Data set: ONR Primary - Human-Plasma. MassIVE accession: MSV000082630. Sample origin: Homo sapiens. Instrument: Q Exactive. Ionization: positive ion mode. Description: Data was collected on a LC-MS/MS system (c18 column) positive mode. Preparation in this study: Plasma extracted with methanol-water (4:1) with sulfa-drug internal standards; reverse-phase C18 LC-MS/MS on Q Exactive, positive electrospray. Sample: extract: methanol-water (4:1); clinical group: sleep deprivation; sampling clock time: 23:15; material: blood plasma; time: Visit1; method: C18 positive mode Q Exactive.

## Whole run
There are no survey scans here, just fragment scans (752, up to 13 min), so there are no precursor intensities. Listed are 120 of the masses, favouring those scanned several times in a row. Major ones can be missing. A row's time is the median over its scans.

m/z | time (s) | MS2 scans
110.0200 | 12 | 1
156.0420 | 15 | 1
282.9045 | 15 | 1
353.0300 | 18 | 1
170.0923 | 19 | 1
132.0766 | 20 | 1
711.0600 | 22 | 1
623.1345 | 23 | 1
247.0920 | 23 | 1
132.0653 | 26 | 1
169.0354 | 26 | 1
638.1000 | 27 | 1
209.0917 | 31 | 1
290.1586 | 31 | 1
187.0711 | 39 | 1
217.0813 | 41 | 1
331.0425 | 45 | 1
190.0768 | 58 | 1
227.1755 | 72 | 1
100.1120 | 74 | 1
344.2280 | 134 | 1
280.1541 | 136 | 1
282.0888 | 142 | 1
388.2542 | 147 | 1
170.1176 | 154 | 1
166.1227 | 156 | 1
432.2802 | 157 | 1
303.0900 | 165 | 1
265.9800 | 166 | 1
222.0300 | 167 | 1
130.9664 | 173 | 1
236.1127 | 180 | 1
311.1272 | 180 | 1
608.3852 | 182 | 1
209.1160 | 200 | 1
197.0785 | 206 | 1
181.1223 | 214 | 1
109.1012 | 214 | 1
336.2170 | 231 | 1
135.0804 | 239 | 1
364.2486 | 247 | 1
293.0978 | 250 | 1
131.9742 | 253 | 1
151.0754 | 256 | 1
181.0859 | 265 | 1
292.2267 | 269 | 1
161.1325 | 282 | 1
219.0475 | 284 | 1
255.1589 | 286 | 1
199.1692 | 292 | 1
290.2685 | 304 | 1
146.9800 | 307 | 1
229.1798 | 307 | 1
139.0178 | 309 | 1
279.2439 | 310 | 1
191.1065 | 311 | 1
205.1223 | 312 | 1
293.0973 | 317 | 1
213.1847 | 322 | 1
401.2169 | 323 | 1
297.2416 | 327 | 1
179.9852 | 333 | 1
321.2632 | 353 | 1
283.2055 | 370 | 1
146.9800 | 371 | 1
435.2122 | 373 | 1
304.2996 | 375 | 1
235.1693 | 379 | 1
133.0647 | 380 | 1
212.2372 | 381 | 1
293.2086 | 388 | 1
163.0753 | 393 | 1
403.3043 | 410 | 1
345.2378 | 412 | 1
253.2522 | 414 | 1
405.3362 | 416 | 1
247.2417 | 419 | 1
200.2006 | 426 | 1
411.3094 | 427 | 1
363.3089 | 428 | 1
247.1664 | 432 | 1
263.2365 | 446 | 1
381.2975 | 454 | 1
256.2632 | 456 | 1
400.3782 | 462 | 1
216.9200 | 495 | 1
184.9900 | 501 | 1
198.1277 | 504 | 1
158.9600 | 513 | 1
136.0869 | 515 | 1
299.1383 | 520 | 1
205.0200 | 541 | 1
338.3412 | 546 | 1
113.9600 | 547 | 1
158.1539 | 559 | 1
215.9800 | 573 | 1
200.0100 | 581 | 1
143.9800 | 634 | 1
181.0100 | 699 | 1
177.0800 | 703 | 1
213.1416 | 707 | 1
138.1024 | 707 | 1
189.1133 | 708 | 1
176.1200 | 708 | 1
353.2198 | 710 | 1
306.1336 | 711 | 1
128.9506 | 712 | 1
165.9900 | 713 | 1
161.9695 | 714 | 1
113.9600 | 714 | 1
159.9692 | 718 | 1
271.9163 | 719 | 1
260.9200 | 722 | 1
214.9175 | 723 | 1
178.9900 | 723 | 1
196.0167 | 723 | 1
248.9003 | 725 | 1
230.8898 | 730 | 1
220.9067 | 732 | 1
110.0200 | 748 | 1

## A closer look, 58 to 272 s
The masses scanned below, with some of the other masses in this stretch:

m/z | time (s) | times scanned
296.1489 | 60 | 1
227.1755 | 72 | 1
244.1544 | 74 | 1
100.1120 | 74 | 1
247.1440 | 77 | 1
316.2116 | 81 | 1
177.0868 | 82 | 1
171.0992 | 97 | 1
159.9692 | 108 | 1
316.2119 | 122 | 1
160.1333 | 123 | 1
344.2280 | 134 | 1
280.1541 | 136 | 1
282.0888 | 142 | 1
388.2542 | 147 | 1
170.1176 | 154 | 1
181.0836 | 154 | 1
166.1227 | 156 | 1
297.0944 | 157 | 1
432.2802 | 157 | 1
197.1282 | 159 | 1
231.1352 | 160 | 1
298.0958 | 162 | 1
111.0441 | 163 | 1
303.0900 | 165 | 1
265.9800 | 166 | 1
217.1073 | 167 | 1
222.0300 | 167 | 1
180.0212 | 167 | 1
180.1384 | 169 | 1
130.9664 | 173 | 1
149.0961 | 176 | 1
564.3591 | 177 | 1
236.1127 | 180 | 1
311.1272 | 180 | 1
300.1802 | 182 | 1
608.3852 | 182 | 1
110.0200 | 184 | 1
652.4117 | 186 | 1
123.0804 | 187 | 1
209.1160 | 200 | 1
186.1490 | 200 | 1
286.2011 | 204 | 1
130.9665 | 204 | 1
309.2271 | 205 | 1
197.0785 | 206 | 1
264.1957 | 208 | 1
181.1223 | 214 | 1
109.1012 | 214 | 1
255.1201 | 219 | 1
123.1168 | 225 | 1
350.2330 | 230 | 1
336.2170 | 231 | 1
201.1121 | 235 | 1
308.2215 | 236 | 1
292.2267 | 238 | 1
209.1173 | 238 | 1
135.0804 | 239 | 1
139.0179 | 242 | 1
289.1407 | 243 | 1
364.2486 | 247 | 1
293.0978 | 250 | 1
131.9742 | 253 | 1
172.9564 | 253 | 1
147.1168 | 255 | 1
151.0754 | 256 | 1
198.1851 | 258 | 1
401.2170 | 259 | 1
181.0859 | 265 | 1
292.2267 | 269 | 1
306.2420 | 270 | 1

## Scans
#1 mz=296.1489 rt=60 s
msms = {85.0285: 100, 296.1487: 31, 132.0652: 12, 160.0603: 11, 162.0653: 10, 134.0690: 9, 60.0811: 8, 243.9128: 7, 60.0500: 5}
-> Tentative formulas, best first: C15H22NO5+, score 0.57. If C15H22NO5+: assigned product ions: 160.0603 C6H10NO4+, 132.0652 C5H10NO3+, 85.0285 C4H5O2+, 60.0811 C3H10N+. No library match.

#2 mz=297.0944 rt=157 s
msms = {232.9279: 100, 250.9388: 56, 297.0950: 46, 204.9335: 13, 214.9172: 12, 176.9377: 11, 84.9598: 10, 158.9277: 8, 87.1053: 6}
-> Reads as inorganic or metal-containing ion.

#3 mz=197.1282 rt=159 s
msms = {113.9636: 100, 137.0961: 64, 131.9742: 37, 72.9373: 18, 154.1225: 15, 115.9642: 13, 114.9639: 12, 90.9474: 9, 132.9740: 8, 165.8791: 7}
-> Ion formula probably C10H17N2O2+. This spectrum alone may not be enough to confirm it. Much of the strong signal is not assigned to this ion.

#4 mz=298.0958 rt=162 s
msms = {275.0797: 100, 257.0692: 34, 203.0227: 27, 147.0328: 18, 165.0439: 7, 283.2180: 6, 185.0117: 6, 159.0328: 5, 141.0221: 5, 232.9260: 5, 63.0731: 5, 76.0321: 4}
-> Probably not a sample metabolite as such: calcium adduct ion, CaC12H20NO5+.

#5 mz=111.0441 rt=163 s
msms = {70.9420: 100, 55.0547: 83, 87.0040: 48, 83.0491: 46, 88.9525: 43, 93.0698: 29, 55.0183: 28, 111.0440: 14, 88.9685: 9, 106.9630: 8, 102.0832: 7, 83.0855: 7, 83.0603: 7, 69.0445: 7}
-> Composition C6H7O2+; not identified further.

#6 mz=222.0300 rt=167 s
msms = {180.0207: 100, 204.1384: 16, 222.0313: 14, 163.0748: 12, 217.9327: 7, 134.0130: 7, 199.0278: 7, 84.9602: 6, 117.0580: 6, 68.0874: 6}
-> C11H9ClNO2+; most likely C11H8ClNO2 as [M+H]+. No structure assigned.
Peaks:
222.0313 C11H9ClNO2+ (precursor)
180.0207 C9H7ClNO+ (loss of C2H2O)

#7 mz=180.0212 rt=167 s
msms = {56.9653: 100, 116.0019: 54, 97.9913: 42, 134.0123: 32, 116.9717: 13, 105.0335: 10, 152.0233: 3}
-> Ion formula probably C9H7ClNO+. May be an in-source fragment.

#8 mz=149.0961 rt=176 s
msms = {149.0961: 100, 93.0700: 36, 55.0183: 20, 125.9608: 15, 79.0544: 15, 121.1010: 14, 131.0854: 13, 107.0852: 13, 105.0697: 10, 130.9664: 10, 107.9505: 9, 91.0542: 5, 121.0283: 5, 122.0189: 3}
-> Composition C10H13O+; not identified further.
Peaks:
149.0961 C10H13O+ (precursor)
131.0854 C10H11+ (loss of H2O)
121.1010 C9H13+ (loss of CO)
107.0852 C8H11+ (loss of C2H2O)
105.0697 C8H9+ (loss of C2H4O)
93.0700 C7H9+ (loss of C3H4O)
91.0542 C7H7+ (loss of C3H6O)
79.0544 C6H7+ (loss of C4H6O)
55.0183 C3H3O+ (loss of C7H10)
Chance of each structure for C10H14O2 [M+H-H2O]+:
4-cyclohexa-1,5-dien-1-ylbutanoic acid, O=C(O)CCCC1=CCCC=C1: 4%
not listed: 96%

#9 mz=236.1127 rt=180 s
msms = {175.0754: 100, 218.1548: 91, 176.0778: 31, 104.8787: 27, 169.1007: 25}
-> Ion formula probably C9H18NO6+. This scan alone may not settle the call.

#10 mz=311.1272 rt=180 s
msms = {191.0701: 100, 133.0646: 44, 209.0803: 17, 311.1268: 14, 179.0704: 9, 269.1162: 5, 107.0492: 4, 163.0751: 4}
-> Composition C19H19O4+; not identified further.
Peaks:
311.1268 C19H19O4+ (precursor)
269.1162 C17H17O3+ (loss of C2H2O)
209.0803 C11H13O4+ (loss of C8H6)
191.0701 C11H11O3+ (loss of C8H8O)
179.0704 C10H11O3+ (loss of C9H8O)
133.0646 C9H9O+ (loss of C10H10O3)
107.0492 C7H7O+

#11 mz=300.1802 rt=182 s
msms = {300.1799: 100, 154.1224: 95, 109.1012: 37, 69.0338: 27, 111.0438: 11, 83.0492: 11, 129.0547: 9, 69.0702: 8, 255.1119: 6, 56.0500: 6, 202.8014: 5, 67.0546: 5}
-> Composition C15H26NO5+; not identified further.
Peaks:
300.1799 C15H26NO5+ (precursor)
154.1224 C9H16NO+ (loss of C6H10O4)
129.0547 C6H9O3+ (loss of C9H17NO2)
111.0438 C6H7O2+ (loss of C9H19NO3)
109.1012 C8H13+ (loss of C7H13NO5)
83.0492 C5H7O+
69.0702 C5H9+
69.0338 C4H5O+
67.0546 C5H7+
56.0500 C3H6N+

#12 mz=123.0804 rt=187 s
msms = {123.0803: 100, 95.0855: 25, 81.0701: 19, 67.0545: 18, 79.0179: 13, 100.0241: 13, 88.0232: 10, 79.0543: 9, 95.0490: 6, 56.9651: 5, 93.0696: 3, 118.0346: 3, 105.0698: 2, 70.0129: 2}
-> Composition C8H11O+; not identified further.
Peaks:
123.0803 C8H11O+ (precursor)
105.0698 C8H9+ (loss of H2O)
95.0855 C7H11+ (loss of CO)
95.0490 C6H7O+ (loss of C2H4)
93.0696 C7H9+ (loss of CH2O)
81.0701 C6H9+ (loss of C2H2O)
79.0543 C6H7+ (loss of C2H4O)
79.0179 C5H3O+ (loss of C3H8)
67.0545 C5H7+ (loss of C3H4O)

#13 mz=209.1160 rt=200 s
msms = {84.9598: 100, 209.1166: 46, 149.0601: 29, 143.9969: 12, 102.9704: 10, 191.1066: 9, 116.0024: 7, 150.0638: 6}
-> Ion formula probably C12H17O3+. This scan alone may not settle the call. Much of the strong signal is not assigned to this ion.

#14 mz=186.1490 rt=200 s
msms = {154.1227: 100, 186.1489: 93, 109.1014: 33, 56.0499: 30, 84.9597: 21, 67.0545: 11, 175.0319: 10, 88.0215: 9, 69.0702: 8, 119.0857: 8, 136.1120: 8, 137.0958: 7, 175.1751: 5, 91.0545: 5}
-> C10H20NO2+; most likely C10H19NO2 as [M+H]+. No structure assigned.
Peaks:
186.1489 C10H20NO2+ (precursor)
154.1227 C9H16NO+ (loss of CH4O)
137.0958 C9H13O+
136.1120 C9H14N+
119.0857 C9H11+
109.1014 C8H13+ (loss of C2H7NO2)
91.0545 C7H7+
69.0702 C5H9+ (loss of C5H11NO2)
67.0545 C5H7+ (loss of C5H13NO2)
56.0499 C3H6N+ (loss of C7H14O2)
Chance of each structure for C10H19NO2 [M+H]+:
methyl 2-[1-(aminomethyl)cyclohexyl]acetate, COC(=O)CC1(CN)CCCCC1: 50%
not listed: 50%

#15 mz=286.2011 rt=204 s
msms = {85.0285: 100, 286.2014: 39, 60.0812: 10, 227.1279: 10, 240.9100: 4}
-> CAR 8:1, C15H27NO4, [M+H]+; acylcarnitine by its class-specific fragments. The chain is known only by its carbons and double bonds.
Peaks:
286.2014 C15H28NO4+ (precursor)
227.1279 C12H19O4+ (loss of C3H9N)
85.0285 C4H5O2+
60.0812 C3H10N+

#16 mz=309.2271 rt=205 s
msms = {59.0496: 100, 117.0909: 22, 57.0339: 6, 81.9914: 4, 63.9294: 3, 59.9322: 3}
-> C15H33O6+; most likely C15H32O6 as [M+H]+. No structure assigned.
Peaks:
117.0909 C6H13O2+ (loss of C9H20O4)
59.0496 C3H7O+
57.0339 C3H5O+
Chance of each structure for C15H32O6 [M+H]+:
PPG (5), CC(O)COC(C)COC(C)COC(C)COC(C)CO: 28%
CC(O)COCC(C)OC(C)COCC(C)OC(C)CO: 8%
CC(O)COC(C)COCC(C)OCC(C)OCC(C)O: 4%
OCCCOCCCOCCCOCCCOCCCO: 3%
not listed: 57%

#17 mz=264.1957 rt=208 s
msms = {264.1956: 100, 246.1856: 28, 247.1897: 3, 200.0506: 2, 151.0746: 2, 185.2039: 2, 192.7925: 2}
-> Composition C16H26NO2+; not identified further.
Peaks:
264.1956 C16H26NO2+ (precursor)
246.1856 C16H24NO+ (loss of H2O)
151.0746 C9H11O2+ (loss of C7H15N)
Chance of each structure for C16H25NO2 [M+H]+:
Fawcettimine, CC1CC2CC(=O)C3CCCN4CCCC23C4(O)C1: 17%
Lycodoline, CC1CC2CC(=O)C3CCCN4CCCC2(O)C34C1: 10%
CC1CC2CC3OC24C(O)CCN2CCCC3C24C1: 6%
not listed: 67%

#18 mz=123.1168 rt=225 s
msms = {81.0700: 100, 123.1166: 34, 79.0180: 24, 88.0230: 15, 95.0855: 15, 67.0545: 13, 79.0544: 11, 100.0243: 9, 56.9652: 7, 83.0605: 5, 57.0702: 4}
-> Composition C9H15+; not identified further.
Peaks:
123.1166 C9H15+ (precursor)
95.0855 C7H11+ (loss of C2H4)
81.0700 C6H9+ (loss of C3H6)
79.0544 C6H7+ (loss of C3H8)
67.0545 C5H7+ (loss of C4H8)
57.0702 C4H9+ (loss of C5H6)

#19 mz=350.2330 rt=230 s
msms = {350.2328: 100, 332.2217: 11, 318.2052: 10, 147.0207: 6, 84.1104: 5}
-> Composition C20H32NO4+; not identified further.
Peaks:
350.2328 C20H32NO4+ (precursor)
332.2217 C20H30NO3+ (loss of H2O)
318.2052 C19H28NO3+ (loss of CH4O)

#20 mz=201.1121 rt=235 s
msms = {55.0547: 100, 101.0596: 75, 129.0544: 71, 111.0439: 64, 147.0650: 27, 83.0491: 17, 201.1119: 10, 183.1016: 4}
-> Composition C10H17O4+; not identified further.
Peaks:
201.1119 C10H17O4+ (precursor)
183.1016 C10H15O3+ (loss of H2O)
147.0650 C6H11O4+ (loss of C4H6)
129.0544 C6H9O3+ (loss of C4H8O)
111.0439 C6H7O2+ (loss of C4H10O2)
101.0596 C5H9O2+ (loss of C5H8O2)
83.0491 C5H7O+ (loss of C5H10O3)
55.0547 C4H7+ (loss of C6H10O4)

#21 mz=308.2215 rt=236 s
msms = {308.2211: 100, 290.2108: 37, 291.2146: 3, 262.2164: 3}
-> C18H30NO3+; most likely C18H29NO3 as [M+H]+. No structure assigned.
Peaks:
308.2211 C18H30NO3+ (precursor)
290.2108 C18H28NO2+ (loss of H2O)
262.2164 C17H28NO+ (loss of CH2O2)
Chance of each structure for C18H29NO3 [M+H]+:
1-hydroxy-12-(5-hydroxy-6-methylpyridin-2-yl)dodecan-6-one, Cc1nc(CCCCCCC(=O)CCCCCO)ccc1O: 6%
12-(4-hydroxyanilino)dodecanoic acid, O=C(O)CCCCCCCCCCCNc1ccc(O)cc1: 4%
O=C(O)CC1(CN2CC3(CCCCC3)CC2=O)CCCCC1: 3%
not listed: 87%

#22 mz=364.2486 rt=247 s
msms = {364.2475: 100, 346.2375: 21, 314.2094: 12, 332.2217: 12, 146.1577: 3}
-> C21H34NO4+; most likely C21H33NO4 as [M+H]+. No structure assigned.
Peaks:
364.2475 C21H34NO4+ (precursor)
346.2375 C21H32NO3+ (loss of H2O)
332.2217 C20H30NO3+ (loss of CH4O)
Chance of each structure for C21H33NO4 [M+H]+:
CCN1CC2CCC(OC)C34C2CC(C13)C1(O)CC(O)C2CC4C1C2O (in silico): 6%
COC1CC2(O)C3CC4C5(C)CCC(O)C4(C4CC1C(O)C42)C3N(C)C5 (in silico): 5%
not listed: 89%

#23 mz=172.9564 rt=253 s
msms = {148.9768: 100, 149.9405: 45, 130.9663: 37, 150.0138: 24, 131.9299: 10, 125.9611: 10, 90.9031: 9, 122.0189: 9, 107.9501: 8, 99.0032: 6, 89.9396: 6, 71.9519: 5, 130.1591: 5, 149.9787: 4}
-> Reads as inorganic or metal-containing ion.

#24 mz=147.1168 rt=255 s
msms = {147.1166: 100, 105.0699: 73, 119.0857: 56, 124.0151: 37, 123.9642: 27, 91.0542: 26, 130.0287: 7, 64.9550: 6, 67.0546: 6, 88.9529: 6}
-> Composition C11H15+; not identified further.
Peaks:
147.1166 C11H15+ (precursor)
119.0857 C9H11+ (loss of C2H4)
105.0699 C8H9+ (loss of C3H6)
91.0542 C7H7+ (loss of C4H8)
67.0546 C5H7+ (loss of C6H8)

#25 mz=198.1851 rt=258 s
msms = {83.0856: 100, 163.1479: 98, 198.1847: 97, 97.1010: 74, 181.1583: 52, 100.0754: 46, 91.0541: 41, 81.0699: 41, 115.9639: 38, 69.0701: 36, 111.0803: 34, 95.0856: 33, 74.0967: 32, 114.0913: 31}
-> Composition C12H24NO+; not identified further. Likely class: Fatty Acyls.
Peaks:
198.1847 C12H24NO+ (precursor)
181.1583 C12H21O+ (loss of NH3)
163.1479 C12H19+ (loss of H2O + NH3)
114.0913 C6H12NO+ (loss of C6H12)
111.0803 C7H11O+ (loss of C5H13N)
100.0754 C5H10NO+ (loss of C7H14)
97.1010 C7H13+ (loss of C5H11NO)
95.0856 C7H11+ (loss of C5H13NO)
91.0541 C7H7+
83.0856 C6H11+ (loss of C6H13NO)
81.0699 C6H9+ (loss of C6H15NO)
74.0967 C4H12N+ (loss of C8H12O)
69.0701 C5H9+ (loss of C7H15NO)
Chance of each structure for C12H25NO2 [M+H-H2O]+:
3-hydroxydodecanamide, CCCCCCCCCC(O)CC(N)=O: 7%
CCCCCCC(O)CCCCC(N)=O (in silico): 3%
not listed: 90%

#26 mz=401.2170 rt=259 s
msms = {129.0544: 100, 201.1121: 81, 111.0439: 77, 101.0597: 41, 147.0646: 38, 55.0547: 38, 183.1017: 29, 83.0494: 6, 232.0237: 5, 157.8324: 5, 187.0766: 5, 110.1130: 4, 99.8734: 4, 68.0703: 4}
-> Composition C20H33O8+; not identified further. Likely class: Carboxylic acids and derivatives.
Peaks:
201.1121 C10H17O4+
183.1017 C10H15O3+
147.0646 C6H11O4+
129.0544 C6H9O3+
111.0439 C6H7O2+
101.0597 C5H9O2+
83.0494 C5H7O+
55.0547 C4H7+

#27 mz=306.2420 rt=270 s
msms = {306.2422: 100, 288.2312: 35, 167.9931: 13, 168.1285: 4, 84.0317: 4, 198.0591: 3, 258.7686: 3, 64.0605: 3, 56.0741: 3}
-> Ion formula probably C19H32NO2+.
Peaks:
306.2422 C19H32NO2+ (precursor)
288.2312 C19H30NO+ (loss of H2O)

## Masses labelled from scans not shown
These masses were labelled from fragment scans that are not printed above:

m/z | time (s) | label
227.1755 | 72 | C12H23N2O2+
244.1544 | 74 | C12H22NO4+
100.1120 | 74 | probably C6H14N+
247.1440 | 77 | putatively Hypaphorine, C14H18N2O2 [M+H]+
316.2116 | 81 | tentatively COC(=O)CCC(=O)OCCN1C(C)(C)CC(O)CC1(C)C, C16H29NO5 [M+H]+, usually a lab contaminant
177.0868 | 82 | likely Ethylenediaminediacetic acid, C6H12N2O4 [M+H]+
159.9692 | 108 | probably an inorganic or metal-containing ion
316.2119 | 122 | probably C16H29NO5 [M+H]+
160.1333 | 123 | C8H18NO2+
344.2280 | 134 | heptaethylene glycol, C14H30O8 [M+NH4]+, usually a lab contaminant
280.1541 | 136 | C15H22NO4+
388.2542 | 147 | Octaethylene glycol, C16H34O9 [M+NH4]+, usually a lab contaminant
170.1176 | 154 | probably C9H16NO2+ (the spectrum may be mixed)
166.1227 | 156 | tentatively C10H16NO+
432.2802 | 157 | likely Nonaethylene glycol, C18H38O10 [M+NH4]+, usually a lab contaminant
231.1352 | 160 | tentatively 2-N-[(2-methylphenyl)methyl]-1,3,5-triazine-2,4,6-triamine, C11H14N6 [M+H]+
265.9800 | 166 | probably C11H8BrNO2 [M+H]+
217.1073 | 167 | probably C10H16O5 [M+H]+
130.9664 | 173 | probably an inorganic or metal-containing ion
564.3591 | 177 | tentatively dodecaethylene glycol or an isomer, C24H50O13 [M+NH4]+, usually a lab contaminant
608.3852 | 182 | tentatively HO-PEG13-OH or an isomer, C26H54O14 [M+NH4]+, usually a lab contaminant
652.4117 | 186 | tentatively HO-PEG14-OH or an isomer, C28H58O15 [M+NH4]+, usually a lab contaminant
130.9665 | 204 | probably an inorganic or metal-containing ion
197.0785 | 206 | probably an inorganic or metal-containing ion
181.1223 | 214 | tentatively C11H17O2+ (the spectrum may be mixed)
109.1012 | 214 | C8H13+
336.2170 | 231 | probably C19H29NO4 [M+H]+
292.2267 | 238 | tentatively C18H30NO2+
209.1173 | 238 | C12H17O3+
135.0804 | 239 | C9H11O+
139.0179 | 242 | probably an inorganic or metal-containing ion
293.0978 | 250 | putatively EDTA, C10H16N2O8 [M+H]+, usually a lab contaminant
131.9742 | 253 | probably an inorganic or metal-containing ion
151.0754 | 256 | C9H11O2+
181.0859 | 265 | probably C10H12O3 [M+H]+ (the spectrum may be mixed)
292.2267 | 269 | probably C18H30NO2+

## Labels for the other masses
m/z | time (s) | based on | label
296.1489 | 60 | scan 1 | unassigned
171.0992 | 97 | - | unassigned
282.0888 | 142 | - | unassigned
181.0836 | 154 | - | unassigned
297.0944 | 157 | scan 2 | probably an inorganic or metal-containing ion
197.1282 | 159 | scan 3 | tentatively C10H17N2O2+ (the spectrum may be mixed)
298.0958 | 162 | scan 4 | probably a calcium adduct ion
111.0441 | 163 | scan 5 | probably C6H7O2+
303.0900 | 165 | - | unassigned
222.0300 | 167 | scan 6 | probably C11H8ClNO2 [M+H]+
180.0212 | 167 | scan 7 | tentatively C9H7ClNO+
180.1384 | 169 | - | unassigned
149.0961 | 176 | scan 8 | C10H13O+
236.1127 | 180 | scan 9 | tentatively C9H18NO6+
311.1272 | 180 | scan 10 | C19H19O4+
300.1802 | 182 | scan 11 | C15H26NO5+
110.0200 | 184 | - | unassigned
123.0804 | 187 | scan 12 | C8H11O+
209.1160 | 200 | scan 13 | tentatively C12H17O3+ (the spectrum may be mixed)
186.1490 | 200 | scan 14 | probably C10H19NO2 [M+H]+
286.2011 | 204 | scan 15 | CAR 8:1, C15H27NO4 [M+H]+
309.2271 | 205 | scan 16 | probably C15H32O6 [M+H]+
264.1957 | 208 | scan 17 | C16H26NO2+
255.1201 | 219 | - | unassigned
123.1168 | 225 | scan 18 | C9H15+
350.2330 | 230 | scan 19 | C20H32NO4+
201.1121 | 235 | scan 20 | C10H17O4+
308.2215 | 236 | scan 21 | probably C18H29NO3 [M+H]+
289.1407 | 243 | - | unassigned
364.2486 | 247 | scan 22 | probably C21H33NO4 [M+H]+
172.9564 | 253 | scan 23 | probably an inorganic or metal-containing ion
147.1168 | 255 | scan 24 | C11H15+
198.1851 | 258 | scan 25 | C12H24NO+
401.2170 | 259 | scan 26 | C20H33O8+
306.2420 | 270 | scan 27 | tentatively C19H32NO2+